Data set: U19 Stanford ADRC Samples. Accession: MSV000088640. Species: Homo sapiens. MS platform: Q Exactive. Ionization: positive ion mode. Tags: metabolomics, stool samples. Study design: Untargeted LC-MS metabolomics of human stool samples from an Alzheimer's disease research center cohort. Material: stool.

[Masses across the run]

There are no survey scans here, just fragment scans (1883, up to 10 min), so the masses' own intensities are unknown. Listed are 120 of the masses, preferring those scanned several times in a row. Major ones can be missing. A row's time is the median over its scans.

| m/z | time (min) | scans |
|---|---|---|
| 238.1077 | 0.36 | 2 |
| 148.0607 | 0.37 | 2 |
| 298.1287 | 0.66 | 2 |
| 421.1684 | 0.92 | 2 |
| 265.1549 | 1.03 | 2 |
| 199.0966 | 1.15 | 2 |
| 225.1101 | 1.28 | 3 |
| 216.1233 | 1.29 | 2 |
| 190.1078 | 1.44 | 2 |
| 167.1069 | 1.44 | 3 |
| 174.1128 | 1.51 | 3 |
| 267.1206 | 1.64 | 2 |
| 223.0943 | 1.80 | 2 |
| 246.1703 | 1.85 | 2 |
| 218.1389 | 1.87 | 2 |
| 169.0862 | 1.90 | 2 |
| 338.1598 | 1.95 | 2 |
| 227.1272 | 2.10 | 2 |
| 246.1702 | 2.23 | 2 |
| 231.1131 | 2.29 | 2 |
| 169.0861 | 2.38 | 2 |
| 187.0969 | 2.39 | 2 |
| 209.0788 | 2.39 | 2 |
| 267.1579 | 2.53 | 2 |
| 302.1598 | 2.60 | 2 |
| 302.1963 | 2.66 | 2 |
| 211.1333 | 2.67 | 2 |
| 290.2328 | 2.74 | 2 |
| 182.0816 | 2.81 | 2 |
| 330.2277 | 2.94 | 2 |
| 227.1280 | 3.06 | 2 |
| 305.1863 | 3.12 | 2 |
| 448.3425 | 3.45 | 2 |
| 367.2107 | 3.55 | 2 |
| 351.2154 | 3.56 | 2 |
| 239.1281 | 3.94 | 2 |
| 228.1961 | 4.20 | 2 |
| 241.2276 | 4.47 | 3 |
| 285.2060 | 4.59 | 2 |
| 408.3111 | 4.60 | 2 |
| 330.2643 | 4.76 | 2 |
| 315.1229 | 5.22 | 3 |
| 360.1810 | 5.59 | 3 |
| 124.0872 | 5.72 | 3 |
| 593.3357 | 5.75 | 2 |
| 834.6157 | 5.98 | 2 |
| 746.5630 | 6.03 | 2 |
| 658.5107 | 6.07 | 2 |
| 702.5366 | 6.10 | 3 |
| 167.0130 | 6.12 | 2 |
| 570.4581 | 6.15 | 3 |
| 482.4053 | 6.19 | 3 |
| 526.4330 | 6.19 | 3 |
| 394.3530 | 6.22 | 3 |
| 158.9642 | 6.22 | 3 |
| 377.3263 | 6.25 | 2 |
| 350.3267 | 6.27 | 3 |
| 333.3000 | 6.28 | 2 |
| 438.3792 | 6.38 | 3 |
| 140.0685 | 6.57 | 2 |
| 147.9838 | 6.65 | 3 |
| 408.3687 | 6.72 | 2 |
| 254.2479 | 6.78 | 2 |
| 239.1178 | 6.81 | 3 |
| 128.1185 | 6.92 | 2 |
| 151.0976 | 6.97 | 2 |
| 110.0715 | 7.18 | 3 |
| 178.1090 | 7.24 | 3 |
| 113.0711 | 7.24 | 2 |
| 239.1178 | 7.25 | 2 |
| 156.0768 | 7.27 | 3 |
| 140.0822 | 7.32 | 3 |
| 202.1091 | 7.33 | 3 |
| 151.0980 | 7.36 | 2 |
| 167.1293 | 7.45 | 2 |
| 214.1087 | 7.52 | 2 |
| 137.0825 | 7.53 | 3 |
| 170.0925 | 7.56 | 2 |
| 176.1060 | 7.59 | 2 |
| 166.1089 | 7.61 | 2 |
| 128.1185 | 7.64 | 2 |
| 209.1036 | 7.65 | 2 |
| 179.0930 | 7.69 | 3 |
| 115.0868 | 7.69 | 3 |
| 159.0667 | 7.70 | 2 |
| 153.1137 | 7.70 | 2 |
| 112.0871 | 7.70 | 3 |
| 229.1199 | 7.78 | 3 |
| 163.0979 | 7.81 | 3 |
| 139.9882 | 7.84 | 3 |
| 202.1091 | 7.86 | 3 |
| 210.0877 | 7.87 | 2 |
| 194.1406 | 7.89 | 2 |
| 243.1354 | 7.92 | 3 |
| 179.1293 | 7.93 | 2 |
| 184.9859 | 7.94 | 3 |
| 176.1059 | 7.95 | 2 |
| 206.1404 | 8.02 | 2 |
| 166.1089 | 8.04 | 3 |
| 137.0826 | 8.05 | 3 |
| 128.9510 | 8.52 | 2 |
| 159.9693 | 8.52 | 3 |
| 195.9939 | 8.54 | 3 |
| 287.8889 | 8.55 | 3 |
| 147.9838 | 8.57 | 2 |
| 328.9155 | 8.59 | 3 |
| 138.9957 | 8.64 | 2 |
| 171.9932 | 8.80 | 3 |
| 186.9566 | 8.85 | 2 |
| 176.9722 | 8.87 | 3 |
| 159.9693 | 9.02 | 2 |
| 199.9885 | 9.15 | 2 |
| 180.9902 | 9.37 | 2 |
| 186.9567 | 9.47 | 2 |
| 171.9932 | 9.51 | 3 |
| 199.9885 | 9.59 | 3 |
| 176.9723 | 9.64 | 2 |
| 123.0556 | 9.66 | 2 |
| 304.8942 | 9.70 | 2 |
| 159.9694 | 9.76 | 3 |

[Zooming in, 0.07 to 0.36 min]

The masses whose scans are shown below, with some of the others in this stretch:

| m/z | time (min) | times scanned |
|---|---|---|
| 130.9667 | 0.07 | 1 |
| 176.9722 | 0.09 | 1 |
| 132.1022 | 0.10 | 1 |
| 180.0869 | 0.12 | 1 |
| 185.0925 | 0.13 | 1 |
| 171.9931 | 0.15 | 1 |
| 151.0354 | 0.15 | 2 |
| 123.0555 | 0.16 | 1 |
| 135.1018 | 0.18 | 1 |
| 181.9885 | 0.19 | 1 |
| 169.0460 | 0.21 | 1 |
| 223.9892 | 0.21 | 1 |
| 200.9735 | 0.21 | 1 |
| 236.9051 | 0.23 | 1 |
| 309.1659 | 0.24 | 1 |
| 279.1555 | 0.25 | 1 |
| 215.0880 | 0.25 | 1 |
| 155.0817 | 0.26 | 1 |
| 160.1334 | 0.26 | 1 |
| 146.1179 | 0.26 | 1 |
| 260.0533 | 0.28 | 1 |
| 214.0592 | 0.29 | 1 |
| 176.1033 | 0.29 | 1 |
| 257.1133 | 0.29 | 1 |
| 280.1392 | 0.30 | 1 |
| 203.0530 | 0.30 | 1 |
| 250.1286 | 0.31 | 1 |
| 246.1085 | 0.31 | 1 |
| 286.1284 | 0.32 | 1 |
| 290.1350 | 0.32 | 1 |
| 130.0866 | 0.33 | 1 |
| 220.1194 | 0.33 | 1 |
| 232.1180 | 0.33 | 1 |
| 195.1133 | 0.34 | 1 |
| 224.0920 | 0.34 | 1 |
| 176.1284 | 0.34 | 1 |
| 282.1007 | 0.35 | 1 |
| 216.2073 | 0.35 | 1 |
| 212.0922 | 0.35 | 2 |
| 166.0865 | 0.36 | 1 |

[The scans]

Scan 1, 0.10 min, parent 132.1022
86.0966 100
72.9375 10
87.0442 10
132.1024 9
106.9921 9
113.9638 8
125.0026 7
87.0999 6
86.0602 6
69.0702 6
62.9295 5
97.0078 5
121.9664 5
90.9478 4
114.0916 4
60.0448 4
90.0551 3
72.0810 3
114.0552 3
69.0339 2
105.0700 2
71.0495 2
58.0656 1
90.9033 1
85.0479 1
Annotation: Ion C6H14NO2+, likely [M+H]+ of C6H13NO2; structure open. Estimated probability 0.93.
Candidates for C6H13NO2 [M+H]+, with the chance of each:
  Leucine, CC(C)CC(N)C(=O)O (0.27)
  Isoleucine, CCC(C)C(N)C(=O)O (0.07)
  Norleucine, CCCCC(N)C(=O)O (0.03)
  none of these (0.63)
Peak assignments:
  132.1024 C6H14NO2+ (precursor)
  114.0916 C6H12NO+ (H2O lost)
  87.0442 C4H7O2+ (C2H7N lost)
  86.0966 C5H12N+ (CH2O2 lost)
  86.0602 C4H8NO+ (C2H6O lost)
  69.0702 C5H9+ (CH5NO2 lost)

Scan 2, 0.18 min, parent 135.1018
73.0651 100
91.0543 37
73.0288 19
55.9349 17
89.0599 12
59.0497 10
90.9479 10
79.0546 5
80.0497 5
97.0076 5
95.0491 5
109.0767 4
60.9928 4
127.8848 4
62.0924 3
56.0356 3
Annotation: Ion C6H15O3+, likely [M+H]+ of C6H14O3; structure open. Estimated probability 0.95. Class: Organooxygen compounds.
Peak assignments:
  89.0599 C4H9O2+ (C2H6O lost)
  73.0651 C4H9O+ (C2H6O2 lost)
  73.0288 C3H5O2+
  59.0497 C3H7O+ (C3H8O2 lost)

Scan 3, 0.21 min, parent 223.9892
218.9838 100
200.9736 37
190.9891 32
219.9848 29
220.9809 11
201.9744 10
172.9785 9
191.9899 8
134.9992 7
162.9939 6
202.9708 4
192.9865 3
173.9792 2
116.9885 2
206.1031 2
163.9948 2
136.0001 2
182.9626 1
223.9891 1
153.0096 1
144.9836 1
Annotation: Likely metal adduct ion. Estimated probability 0.58.

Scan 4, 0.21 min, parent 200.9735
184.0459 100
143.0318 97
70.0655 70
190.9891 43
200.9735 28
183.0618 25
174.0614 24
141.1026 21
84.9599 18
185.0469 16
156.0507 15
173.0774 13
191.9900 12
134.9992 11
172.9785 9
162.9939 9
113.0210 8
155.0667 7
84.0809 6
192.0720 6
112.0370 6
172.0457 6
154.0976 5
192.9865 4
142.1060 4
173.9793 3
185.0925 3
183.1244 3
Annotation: Formula: undetermined. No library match.

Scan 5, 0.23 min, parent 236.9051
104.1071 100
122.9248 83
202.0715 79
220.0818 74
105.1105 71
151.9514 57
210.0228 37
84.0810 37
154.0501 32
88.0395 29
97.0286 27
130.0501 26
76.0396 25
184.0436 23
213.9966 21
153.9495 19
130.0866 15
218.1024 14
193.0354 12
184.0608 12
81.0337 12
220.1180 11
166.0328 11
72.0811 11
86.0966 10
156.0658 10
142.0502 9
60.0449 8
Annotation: Formula: undetermined. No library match.

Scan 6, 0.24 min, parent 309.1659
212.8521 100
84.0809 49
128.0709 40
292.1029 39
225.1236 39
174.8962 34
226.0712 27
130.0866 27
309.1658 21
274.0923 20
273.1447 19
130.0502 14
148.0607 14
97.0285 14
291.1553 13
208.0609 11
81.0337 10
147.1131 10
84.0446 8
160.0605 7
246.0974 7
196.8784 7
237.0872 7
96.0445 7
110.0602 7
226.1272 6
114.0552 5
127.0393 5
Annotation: Ion C12H25N2O7+, likely [M+H]+ of C12H24N2O7; structure open. Estimated probability 0.94.
Candidates for C12H24N2O7 [M+H]+, with the chance of each:
  fructosyl-lysine, NC(CCCCNCC(=O)C(O)C(O)C(O)CO)C(=O)O (0.35)
  NC(CCCCNCC1(O)OCC(O)C(O)C1O)C(=O)O (0.08)
  NCCCCC(NCC(=O)C(O)C(O)C(O)CO)C(=O)O (0.05)
  e-Fructoselysine, NC(CCCCNCC1(O)OC(CO)C(O)C1O)C(=O)O (0.05)
  NCCCCC(NCC1(O)OC(CO)C(O)C1O)C(=O)O (0.04)
  none of these (0.43)
Peak assignments:
  309.1658 C12H25N2O7+ (precursor)
  291.1553 C12H23N2O6+ (H2O lost)
  273.1447 C12H21N2O5+ (2 H2O lost)
  246.0974 C10H16NO6+
  225.1236 C11H17N2O3+
  160.0605 C6H10NO4+ (C6H15NO3 lost)
  148.0607 C5H10NO4+ (C7H15NO3 lost)
  147.1131 C6H15N2O2+ (C6H10O5 lost)
  130.0866 C6H12NO2+ (C6H13NO5 lost)
  130.0502 C5H8NO3+ (C7H17NO4 lost)
  128.0709 C6H10NO2+ (C6H15NO5 lost)
  127.0393 C6H7O3+
  114.0552 C5H8NO2+ (C7H17NO5 lost)
  110.0602 C6H8NO+
  97.0285 C5H5O2+
  96.0445 C5H6NO+
  84.0809 C5H10N+
  84.0446 C4H6NO+
  81.0337 C5H5O+

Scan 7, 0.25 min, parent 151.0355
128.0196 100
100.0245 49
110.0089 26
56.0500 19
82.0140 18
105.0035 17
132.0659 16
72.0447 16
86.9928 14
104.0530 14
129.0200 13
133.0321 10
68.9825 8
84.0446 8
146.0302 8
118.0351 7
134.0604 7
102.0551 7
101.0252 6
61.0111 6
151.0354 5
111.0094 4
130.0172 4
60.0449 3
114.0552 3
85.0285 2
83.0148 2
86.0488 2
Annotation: Probably not a sample metabolite as such: magnesium adduct ion, MgC5H7N2O2+. This scan alone may not settle the call. Estimated probability 0.77.

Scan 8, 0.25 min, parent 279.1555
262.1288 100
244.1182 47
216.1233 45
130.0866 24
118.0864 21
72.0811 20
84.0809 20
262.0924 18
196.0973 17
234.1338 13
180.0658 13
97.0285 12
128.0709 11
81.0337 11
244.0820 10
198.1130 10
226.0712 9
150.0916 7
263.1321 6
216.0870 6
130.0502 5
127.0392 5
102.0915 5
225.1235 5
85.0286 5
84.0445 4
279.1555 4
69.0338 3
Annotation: Ion C11H23N2O6+, likely [M+H]+ of C11H22N2O6; structure open. Estimated probability 0.92.
Peak assignments:
  279.1555 C11H23N2O6+ (precursor)
  262.1288 C11H20NO6+ (NH3 lost)
  244.1182 C11H18NO5+ (H2O + NH3 lost)
  234.1338 C10H20NO5+ (CH3NO lost)
  225.1235 C11H17N2O3+ (3 H2O lost)
  216.1233 C10H18NO4+ (CH5NO2 lost)
  216.0870 C9H14NO5+
  198.1130 C10H16NO3+
  196.0973 C10H14NO3+
  180.0658 C9H10NO3+
  150.0916 C9H12NO+
  130.0866 C6H12NO2+ (C5H11NO4 lost)
  130.0502 C5H8NO3+ (C6H15NO3 lost)
  128.0709 C6H10NO2+ (C5H13NO4 lost)
  127.0392 C6H7O3+
  118.0864 C5H12NO2+ (C6H11NO4 lost)
  102.0915 C5H12NO+ (C6H11NO5 lost)
  97.0285 C5H5O2+
  85.0286 C4H5O2+ (C7H18N2O4 lost)
  84.0809 C5H10N+ (C6H13NO6 lost)
  84.0445 C4H6NO+ (C7H17NO5 lost)
  81.0337 C5H5O+
  72.0811 C4H10N+

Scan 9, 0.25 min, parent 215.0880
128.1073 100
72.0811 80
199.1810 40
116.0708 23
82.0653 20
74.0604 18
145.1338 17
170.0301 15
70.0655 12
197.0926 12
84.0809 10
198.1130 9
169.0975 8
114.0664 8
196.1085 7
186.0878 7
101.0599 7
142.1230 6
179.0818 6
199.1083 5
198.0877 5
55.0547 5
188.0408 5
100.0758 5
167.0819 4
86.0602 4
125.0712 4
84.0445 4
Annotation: Losses from the precursor: C2H7N to 170.0301. Low-mass fragments fit 114.0664 C4H8N3O+, 101.0599 C5H9O2+. Formula: undetermined. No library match.

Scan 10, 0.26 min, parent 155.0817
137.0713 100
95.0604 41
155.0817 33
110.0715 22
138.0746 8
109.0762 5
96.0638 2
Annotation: Ion C7H11N2O2+, likely [M+H]+ of C7H10N2O2; structure open. Estimated probability 0.99.
Candidates for C7H10N2O2 [M+H]+, with the chance of each:
  3-(1-methylimidazol-4-yl)propanoic acid, Cn1cnc(CCC(=O)O)c1 (0.13)
  none of these (0.87)
Peak assignments:
  155.0817 C7H11N2O2+ (precursor)
  137.0713 C7H9N2O+ (H2O lost)
  109.0762 C6H9N2+ (CH2O2 lost)
  95.0604 C5H7N2+ (C2H4O2 lost)

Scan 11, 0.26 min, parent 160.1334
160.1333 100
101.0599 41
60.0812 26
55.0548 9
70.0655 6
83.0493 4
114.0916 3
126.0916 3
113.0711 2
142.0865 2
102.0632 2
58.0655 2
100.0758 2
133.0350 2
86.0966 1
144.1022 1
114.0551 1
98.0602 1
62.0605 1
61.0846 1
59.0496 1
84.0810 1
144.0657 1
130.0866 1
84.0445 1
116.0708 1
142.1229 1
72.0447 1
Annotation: The ion is C8H18NO2+. Estimated probability 1.00.
Peak assignments:
  160.1333 C8H18NO2+ (precursor)
  126.0916 C7H12NO+
  114.0916 C6H12NO+ (C2H6O lost)
  101.0599 C5H9O2+ (C3H9N lost)
  100.0758 C5H10NO+ (C3H8O lost)
  83.0493 C5H7O+
  70.0655 C4H8N+ (C4H10O2 lost)
  60.0812 C3H10N+ (C5H8O2 lost)
  58.0655 C3H8N+ (C5H10O2 lost)
  55.0548 C4H7+ (C4H11NO2 lost)

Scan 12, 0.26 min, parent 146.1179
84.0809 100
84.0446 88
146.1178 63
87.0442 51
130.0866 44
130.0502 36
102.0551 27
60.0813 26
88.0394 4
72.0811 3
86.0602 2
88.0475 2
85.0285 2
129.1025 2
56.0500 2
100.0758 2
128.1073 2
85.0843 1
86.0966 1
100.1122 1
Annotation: The ion is C7H16NO2+. Estimated probability 1.00.
Peak assignments:
  146.1178 C7H16NO2+ (precursor)
  130.0866 C6H12NO2+ (CH4 lost)
  102.0551 C4H8NO2+ (C3H8 lost)
  87.0442 C4H7O2+ (C3H9N lost)
  84.0809 C5H10N+ (C2H6O2 lost)
  84.0446 C4H6NO+
  60.0813 C3H10N+ (C4H6O2 lost)

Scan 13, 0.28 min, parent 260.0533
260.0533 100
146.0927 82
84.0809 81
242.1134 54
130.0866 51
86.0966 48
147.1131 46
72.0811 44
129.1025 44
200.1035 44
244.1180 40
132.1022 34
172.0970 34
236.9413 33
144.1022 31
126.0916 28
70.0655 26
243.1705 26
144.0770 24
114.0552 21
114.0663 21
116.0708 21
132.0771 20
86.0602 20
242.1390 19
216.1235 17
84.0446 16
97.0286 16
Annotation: Ion formula probably C6H15NO8P+. This scan alone may not settle the call.

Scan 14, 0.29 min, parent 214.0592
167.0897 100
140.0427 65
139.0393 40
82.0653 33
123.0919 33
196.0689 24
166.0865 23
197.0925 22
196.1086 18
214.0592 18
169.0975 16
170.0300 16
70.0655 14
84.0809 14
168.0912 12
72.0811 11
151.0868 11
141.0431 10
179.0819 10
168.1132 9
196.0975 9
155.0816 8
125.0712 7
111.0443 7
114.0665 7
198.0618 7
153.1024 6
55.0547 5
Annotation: Ion formula probably C6H13KN3O3+. This scan alone may not settle the call.

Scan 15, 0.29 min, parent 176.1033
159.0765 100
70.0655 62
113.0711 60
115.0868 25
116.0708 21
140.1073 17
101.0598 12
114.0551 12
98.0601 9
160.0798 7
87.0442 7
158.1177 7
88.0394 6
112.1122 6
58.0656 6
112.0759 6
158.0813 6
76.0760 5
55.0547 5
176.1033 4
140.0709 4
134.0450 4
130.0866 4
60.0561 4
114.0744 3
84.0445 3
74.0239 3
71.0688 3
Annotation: Formula C6H13N3O3, ion [M+H]+. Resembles Citrulline (NC(=O)NCCCC(N)C(=O)O) but not peak for peak; possibly an isomer.
Peak assignments:
  176.1033 C6H14N3O3+ (precursor)
  159.0765 C6H11N2O3+ (NH3 lost)
  116.0708 C5H10NO2+ (CH4N2O lost)
  115.0868 C5H11N2O+ (CH3NO2 lost)
  114.0551 C5H8NO2+ (CH6N2O lost)
  113.0711 C5H9N2O+ (CH5NO2 lost)
  70.0655 C4H8N+ (C2H6N2O3 lost)

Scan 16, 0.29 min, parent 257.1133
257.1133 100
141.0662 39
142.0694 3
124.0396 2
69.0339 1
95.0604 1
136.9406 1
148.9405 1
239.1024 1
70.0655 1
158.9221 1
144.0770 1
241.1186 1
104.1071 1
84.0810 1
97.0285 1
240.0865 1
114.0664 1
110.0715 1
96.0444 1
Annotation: Ion C11H17N2O5+, likely [M+H]+ of C11H16N2O5; structure open. Estimated probability 0.99. Class: Pyrimidine nucleosides.
Candidates for C11H16N2O5 [M+H]+, with the chance of each:
  edoxudine, CCc1cn(C2CC(O)C(CO)O2)c(=O)[nH]c1=O (0.27)
  none of these (0.73)
Peak assignments:
  257.1133 C11H17N2O5+ (precursor)
  141.0662 C6H9N2O2+ (C5H8O3 lost)
  124.0396 C6H6NO2+ (C5H11NO3 lost)

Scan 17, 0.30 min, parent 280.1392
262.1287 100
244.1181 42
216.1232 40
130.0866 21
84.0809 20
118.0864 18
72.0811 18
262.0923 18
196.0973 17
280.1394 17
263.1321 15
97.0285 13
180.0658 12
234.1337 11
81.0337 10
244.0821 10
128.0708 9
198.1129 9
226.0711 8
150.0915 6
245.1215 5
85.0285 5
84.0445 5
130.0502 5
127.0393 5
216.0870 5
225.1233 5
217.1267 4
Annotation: Ion C11H22NO7+, likely [M+H]+ of C11H21NO7; structure open. Estimated probability 1.00. Class: Carboxylic acids and derivatives.
Candidates for C11H21NO7 [M+H]+, with the chance of each:
  CC(C)C(NCC(=O)C(O)C(O)C(O)CO)C(=O)O (0.14)
  N-(1-Deoxy-1-fructosyl)valine, CC(C)C(NCC1(O)OC(CO)C(O)C1O)C(=O)O (0.11)
  N-(1-deoxy-fructopyranos-1-yl)-valine betaine, CC(C)C(NCC1(O)OCC(O)C(O)C1O)C(=O)O (0.09)
  none of these (0.66)
Peak assignments:
  280.1394 C11H22NO7+ (precursor)
  262.1287 C11H20NO6+ (H2O lost)
  244.1181 C11H18NO5+ (2 H2O lost)
  234.1337 C10H20NO5+ (CH2O2 lost)
  216.1232 C10H18NO4+ (CH2O2 + H2O lost)
  216.0870 C9H14NO5+
  198.1129 C10H16NO3+
  196.0973 C10H14NO3+
  180.0658 C9H10NO3+
  150.0915 C9H12NO+
  130.0866 C6H12NO2+ (C5H10O5 lost)
  130.0502 C5H8NO3+ (C6H14O4 lost)
  128.0708 C6H10NO2+ (C5H12O5 lost)
  127.0393 C6H7O3+
  118.0864 C5H12NO2+ (C6H10O5 lost)
  97.0285 C5H5O2+
  85.0285 C4H5O2+ (C7H17NO5 lost)
  84.0809 C5H10N+ (C6H12O7 lost)
  84.0445 C4H6NO+ (C7H16O6 lost)
  81.0337 C5H5O+
  72.0811 C4H10N+

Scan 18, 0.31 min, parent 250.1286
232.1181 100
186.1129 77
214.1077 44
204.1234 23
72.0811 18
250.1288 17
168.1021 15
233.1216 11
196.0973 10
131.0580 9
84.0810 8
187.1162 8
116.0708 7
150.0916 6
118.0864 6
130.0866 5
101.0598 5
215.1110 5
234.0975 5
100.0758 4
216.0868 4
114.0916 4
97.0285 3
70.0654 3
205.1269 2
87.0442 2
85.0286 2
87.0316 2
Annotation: Ion C10H20NO6+, likely [M+H]+ of C10H19NO6; structure open. Estimated probability 0.99. Class: Carboxylic acids and derivatives.
Candidates for C10H19NO6 [M+H]+, with the chance of each:
  CC(C)C(NCC1(O)OCC(O)C1O)C(=O)O (in silico) (0.14)
  CC(C)C(NCC(=O)C(O)C(O)CO)C(=O)O (0.13)
  O=C(O)CCCCNCC1(O)OCC(O)C1O (0.04)
  none of these (0.69)
Peak assignments:
  250.1288 C10H20NO6+ (precursor)
  234.0975 C9H16NO6+ (CH4 lost)
  232.1181 C10H18NO5+ (H2O lost)
  214.1077 C10H16NO4+ (2 H2O lost)
  204.1234 C9H18NO4+ (CH2O2 lost)
  196.0973 C10H14NO3+ (3 H2O lost)
  186.1129 C9H16NO3+ (CH2O2 + H2O lost)
  168.1021 C9H14NO2+
  150.0916 C9H12NO+
  130.0866 C6H12NO2+ (C4H8O4 lost)
  118.0864 C5H12NO2+ (C5H8O4 lost)
  116.0708 C5H10NO2+ (C5H10O4 lost)
  101.0598 C5H9O2+ (C5H11NO4 lost)
  100.0758 C5H10NO+ (C5H10O5 lost)
  84.0810 C5H10N+ (C5H10O6 lost)
  72.0811 C4H10N+ (C6H10O6 lost)

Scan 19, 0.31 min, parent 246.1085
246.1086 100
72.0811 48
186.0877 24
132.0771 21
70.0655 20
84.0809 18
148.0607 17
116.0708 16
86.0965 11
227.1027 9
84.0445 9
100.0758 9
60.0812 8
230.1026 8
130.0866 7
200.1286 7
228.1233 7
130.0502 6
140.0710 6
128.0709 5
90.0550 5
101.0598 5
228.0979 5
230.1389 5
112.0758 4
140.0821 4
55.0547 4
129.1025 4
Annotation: The ion is C9H16N3O5+. Estimated probability 0.96.
Peak assignments:
  246.1086 C9H16N3O5+ (precursor)
  228.0979 C9H14N3O4+ (H2O lost)
  186.0877 C7H12N3O3+ (C2H4O2 lost)
  148.0607 C5H10NO4+ (C4H6N2O lost)
  140.0821 C6H10N3O+ (C3H6O4 lost)
  140.0710 C7H10NO2+ (C2H6N2O3 lost)
  132.0771 C4H10N3O2+ (C5H6O3 lost)
  130.0866 C6H12NO2+ (C3H4N2O3 lost)
  130.0502 C5H8NO3+ (C4H8N2O2 lost)
  129.1025 C6H13N2O+ (C3H3NO4 lost)
  128.0709 C6H10NO2+ (C3H6N2O3 lost)
  116.0708 C5H10NO2+ (C4H6N2O3 lost)
  112.0758 C6H10NO+ (C3H6N2O4 lost)
  101.0598 C5H9O2+ (C4H7N3O3 lost)
  100.0758 C5H10NO+ (C4H6N2O4 lost)
  90.0550 C3H8NO2+ (C6H8N2O3 lost)
  86.0965 C5H12N+ (C4H4N2O5 lost)
  84.0809 C5H10N+ (C4H6N2O5 lost)
  84.0445 C4H6NO+ (C5H10N2O4 lost)
  72.0811 C4H10N+ (C5H6N2O5 lost)
  70.0655 C4H8N+ (C5H8N2O5 lost)
  60.0812 C3H10N+ (C6H6N2O5 lost)
  55.0547 C4H7+ (C5H9N3O5 lost)

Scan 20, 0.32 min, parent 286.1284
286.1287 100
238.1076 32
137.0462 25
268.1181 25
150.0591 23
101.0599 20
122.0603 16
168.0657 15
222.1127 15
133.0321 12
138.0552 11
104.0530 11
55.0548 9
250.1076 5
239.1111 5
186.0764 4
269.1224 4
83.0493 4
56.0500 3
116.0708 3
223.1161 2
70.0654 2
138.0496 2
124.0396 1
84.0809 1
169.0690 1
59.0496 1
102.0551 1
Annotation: Losses from the precursor: H2O to 268.1181, 2 H2O to 250.1076, CH2O2 + H2O to 222.1127, C8H13NO5 to 83.0493. Low-mass fragments fit 168.0657 C8H10NO3+, 138.0552 C7H8NO2+, 137.0462 C5H5N4O+, 122.0603 C7H8NO+, 116.0708 C5H10NO2+, 101.0599 C5H9O2+, 83.0493 C5H7O+, 70.0654 C4H8N+, 56.0500 C3H6N+, 55.0548 C4H7+. Formula: undetermined. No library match.

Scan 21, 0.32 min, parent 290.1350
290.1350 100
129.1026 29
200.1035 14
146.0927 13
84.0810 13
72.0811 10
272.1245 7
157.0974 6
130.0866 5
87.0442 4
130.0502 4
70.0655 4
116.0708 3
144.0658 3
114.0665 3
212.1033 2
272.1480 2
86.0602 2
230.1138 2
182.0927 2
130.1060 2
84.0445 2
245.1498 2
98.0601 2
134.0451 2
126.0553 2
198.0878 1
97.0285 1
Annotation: The ion is C11H20N3O6+. Estimated probability 0.93.
Peak assignments:
  290.1350 C11H20N3O6+ (precursor)
  272.1245 C11H18N3O5+ (H2O lost)
  230.1138 C9H16N3O4+ (C2H4O2 lost)
  212.1033 C9H14N3O3+ (C2H6O3 lost)
  200.1035 C8H14N3O3+ (C3H6O3 lost)
  198.0878 C8H12N3O3+ (C3H8O3 lost)
  182.0927 C8H12N3O2+ (C3H8O4 lost)
  157.0974 C7H13N2O2+ (C4H7NO4 lost)
  146.0927 C5H12N3O2+ (C6H8O4 lost)
  144.0658 C6H10NO3+ (C5H10N2O3 lost)
  134.0451 C4H8NO4+ (C7H12N2O2 lost)
  130.0866 C6H12NO2+ (C5H8N2O4 lost)
  130.0502 C5H8NO3+ (C6H12N2O3 lost)
  129.1026 C6H13N2O+ (C5H7NO5 lost)
  126.0553 C6H8NO2+ (C5H12N2O4 lost)
  116.0708 C5H10NO2+ (C6H10N2O4 lost)
  114.0665 C4H8N3O+ (C7H12O5 lost)
  98.0601 C5H8NO+ (C6H12N2O5 lost)
  97.0285 C5H5O2+ (C6H15N3O4 lost)
  87.0442 C4H7O2+
  86.0602 C4H8NO+
  84.0810 C5H10N+
  84.0445 C4H6NO+
  72.0811 C4H10N+
  70.0655 C4H8N+

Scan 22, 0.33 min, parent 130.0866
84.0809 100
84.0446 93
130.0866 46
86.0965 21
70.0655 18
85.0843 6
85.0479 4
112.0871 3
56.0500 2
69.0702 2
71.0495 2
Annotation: [M+H]+ of C6H11NO2; best candidate, uncertain: Pipecolic acid, O=C(O)C1CCCCN1. Estimated probability 0.69. Class: Carboxylic acids and derivatives.
Candidates for C6H11NO2 [M+H]+, with the chance of each:
  Pipecolic acid, O=C(O)C1CCCCN1 (0.69)
  none of these (0.31)
Peak assignments:
  130.0866 C6H12NO2+ (precursor)
  86.0965 C5H12N+ (CO2 lost)
  84.0809 C5H10N+ (CH2O2 lost)
  84.0446 C4H6NO+ (C2H6O lost)
  70.0655 C4H8N+ (C2H4O2 lost)

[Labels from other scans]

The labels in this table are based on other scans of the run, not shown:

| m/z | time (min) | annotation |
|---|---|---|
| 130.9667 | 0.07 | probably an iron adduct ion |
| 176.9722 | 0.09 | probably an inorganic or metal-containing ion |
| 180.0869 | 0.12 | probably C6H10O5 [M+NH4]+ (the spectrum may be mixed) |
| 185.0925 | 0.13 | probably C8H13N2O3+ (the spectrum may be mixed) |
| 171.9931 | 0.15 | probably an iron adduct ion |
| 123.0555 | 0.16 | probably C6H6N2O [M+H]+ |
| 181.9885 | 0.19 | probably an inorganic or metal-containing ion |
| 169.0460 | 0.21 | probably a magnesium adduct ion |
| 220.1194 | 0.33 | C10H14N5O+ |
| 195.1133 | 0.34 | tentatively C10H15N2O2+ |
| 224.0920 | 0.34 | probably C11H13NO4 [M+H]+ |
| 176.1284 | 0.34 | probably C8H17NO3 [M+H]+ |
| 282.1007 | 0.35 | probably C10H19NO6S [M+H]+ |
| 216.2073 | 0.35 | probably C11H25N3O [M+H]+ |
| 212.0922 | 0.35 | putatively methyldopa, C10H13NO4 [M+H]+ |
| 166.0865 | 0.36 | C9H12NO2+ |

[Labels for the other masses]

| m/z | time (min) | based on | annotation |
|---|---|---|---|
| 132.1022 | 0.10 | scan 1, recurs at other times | probably C6H13NO2 [M+H]+ (perhaps background, or a peak's tail) |
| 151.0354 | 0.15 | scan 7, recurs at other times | probably a magnesium adduct ion (perhaps background, or a peak's tail) |
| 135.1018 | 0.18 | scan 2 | probably C6H14O3 [M+H]+ |
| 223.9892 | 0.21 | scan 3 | probably a metal adduct ion |
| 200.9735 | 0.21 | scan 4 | no label |
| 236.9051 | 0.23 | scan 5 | no label |
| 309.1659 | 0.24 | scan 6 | probably C12H24N2O7 [M+H]+ |
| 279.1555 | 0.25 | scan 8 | probably C11H22N2O6 [M+H]+ |
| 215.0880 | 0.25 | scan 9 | no label |
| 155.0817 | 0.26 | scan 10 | probably C7H10N2O2 [M+H]+ |
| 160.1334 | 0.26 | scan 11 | C8H18NO2+ |
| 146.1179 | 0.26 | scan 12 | C7H16NO2+ |
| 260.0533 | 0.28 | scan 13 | tentatively C6H15NO8P+ |
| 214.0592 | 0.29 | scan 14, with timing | probably [M+K]+ of the molecule that gives 176.1033 (tentatively Citrulline or an isomer) |
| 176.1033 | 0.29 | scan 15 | tentatively Citrulline or an isomer, C6H13N3O3 [M+H]+ |
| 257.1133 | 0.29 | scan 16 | probably C11H16N2O5 [M+H]+ |
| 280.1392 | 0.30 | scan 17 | probably C11H21NO7 [M+H]+ |
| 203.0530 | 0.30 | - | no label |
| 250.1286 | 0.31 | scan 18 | probably C10H19NO6 [M+H]+ |
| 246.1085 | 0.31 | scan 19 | C9H16N3O5+ |
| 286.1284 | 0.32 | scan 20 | no label |
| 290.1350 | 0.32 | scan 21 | C11H20N3O6+ |
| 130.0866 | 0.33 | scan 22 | tentatively Pipecolic acid, C6H11NO2 [M+H]+ |
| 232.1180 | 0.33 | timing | probably [M+H-H2O]+ of the molecule that gives 250.1286 (C10H19NO6) |

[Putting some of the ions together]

- At 0.29 min, 2 masses probably come from one molecule, tentatively Citrulline or an isomer (C6H13N3O3): 176.1033 [M+H]+ and 214.0592 [M+K]+.
- At 0.31 min, 2 masses probably come from one molecule, C10H19NO6: 250.1286 [M+H]+ and 232.1180 [M+H-H2O]+.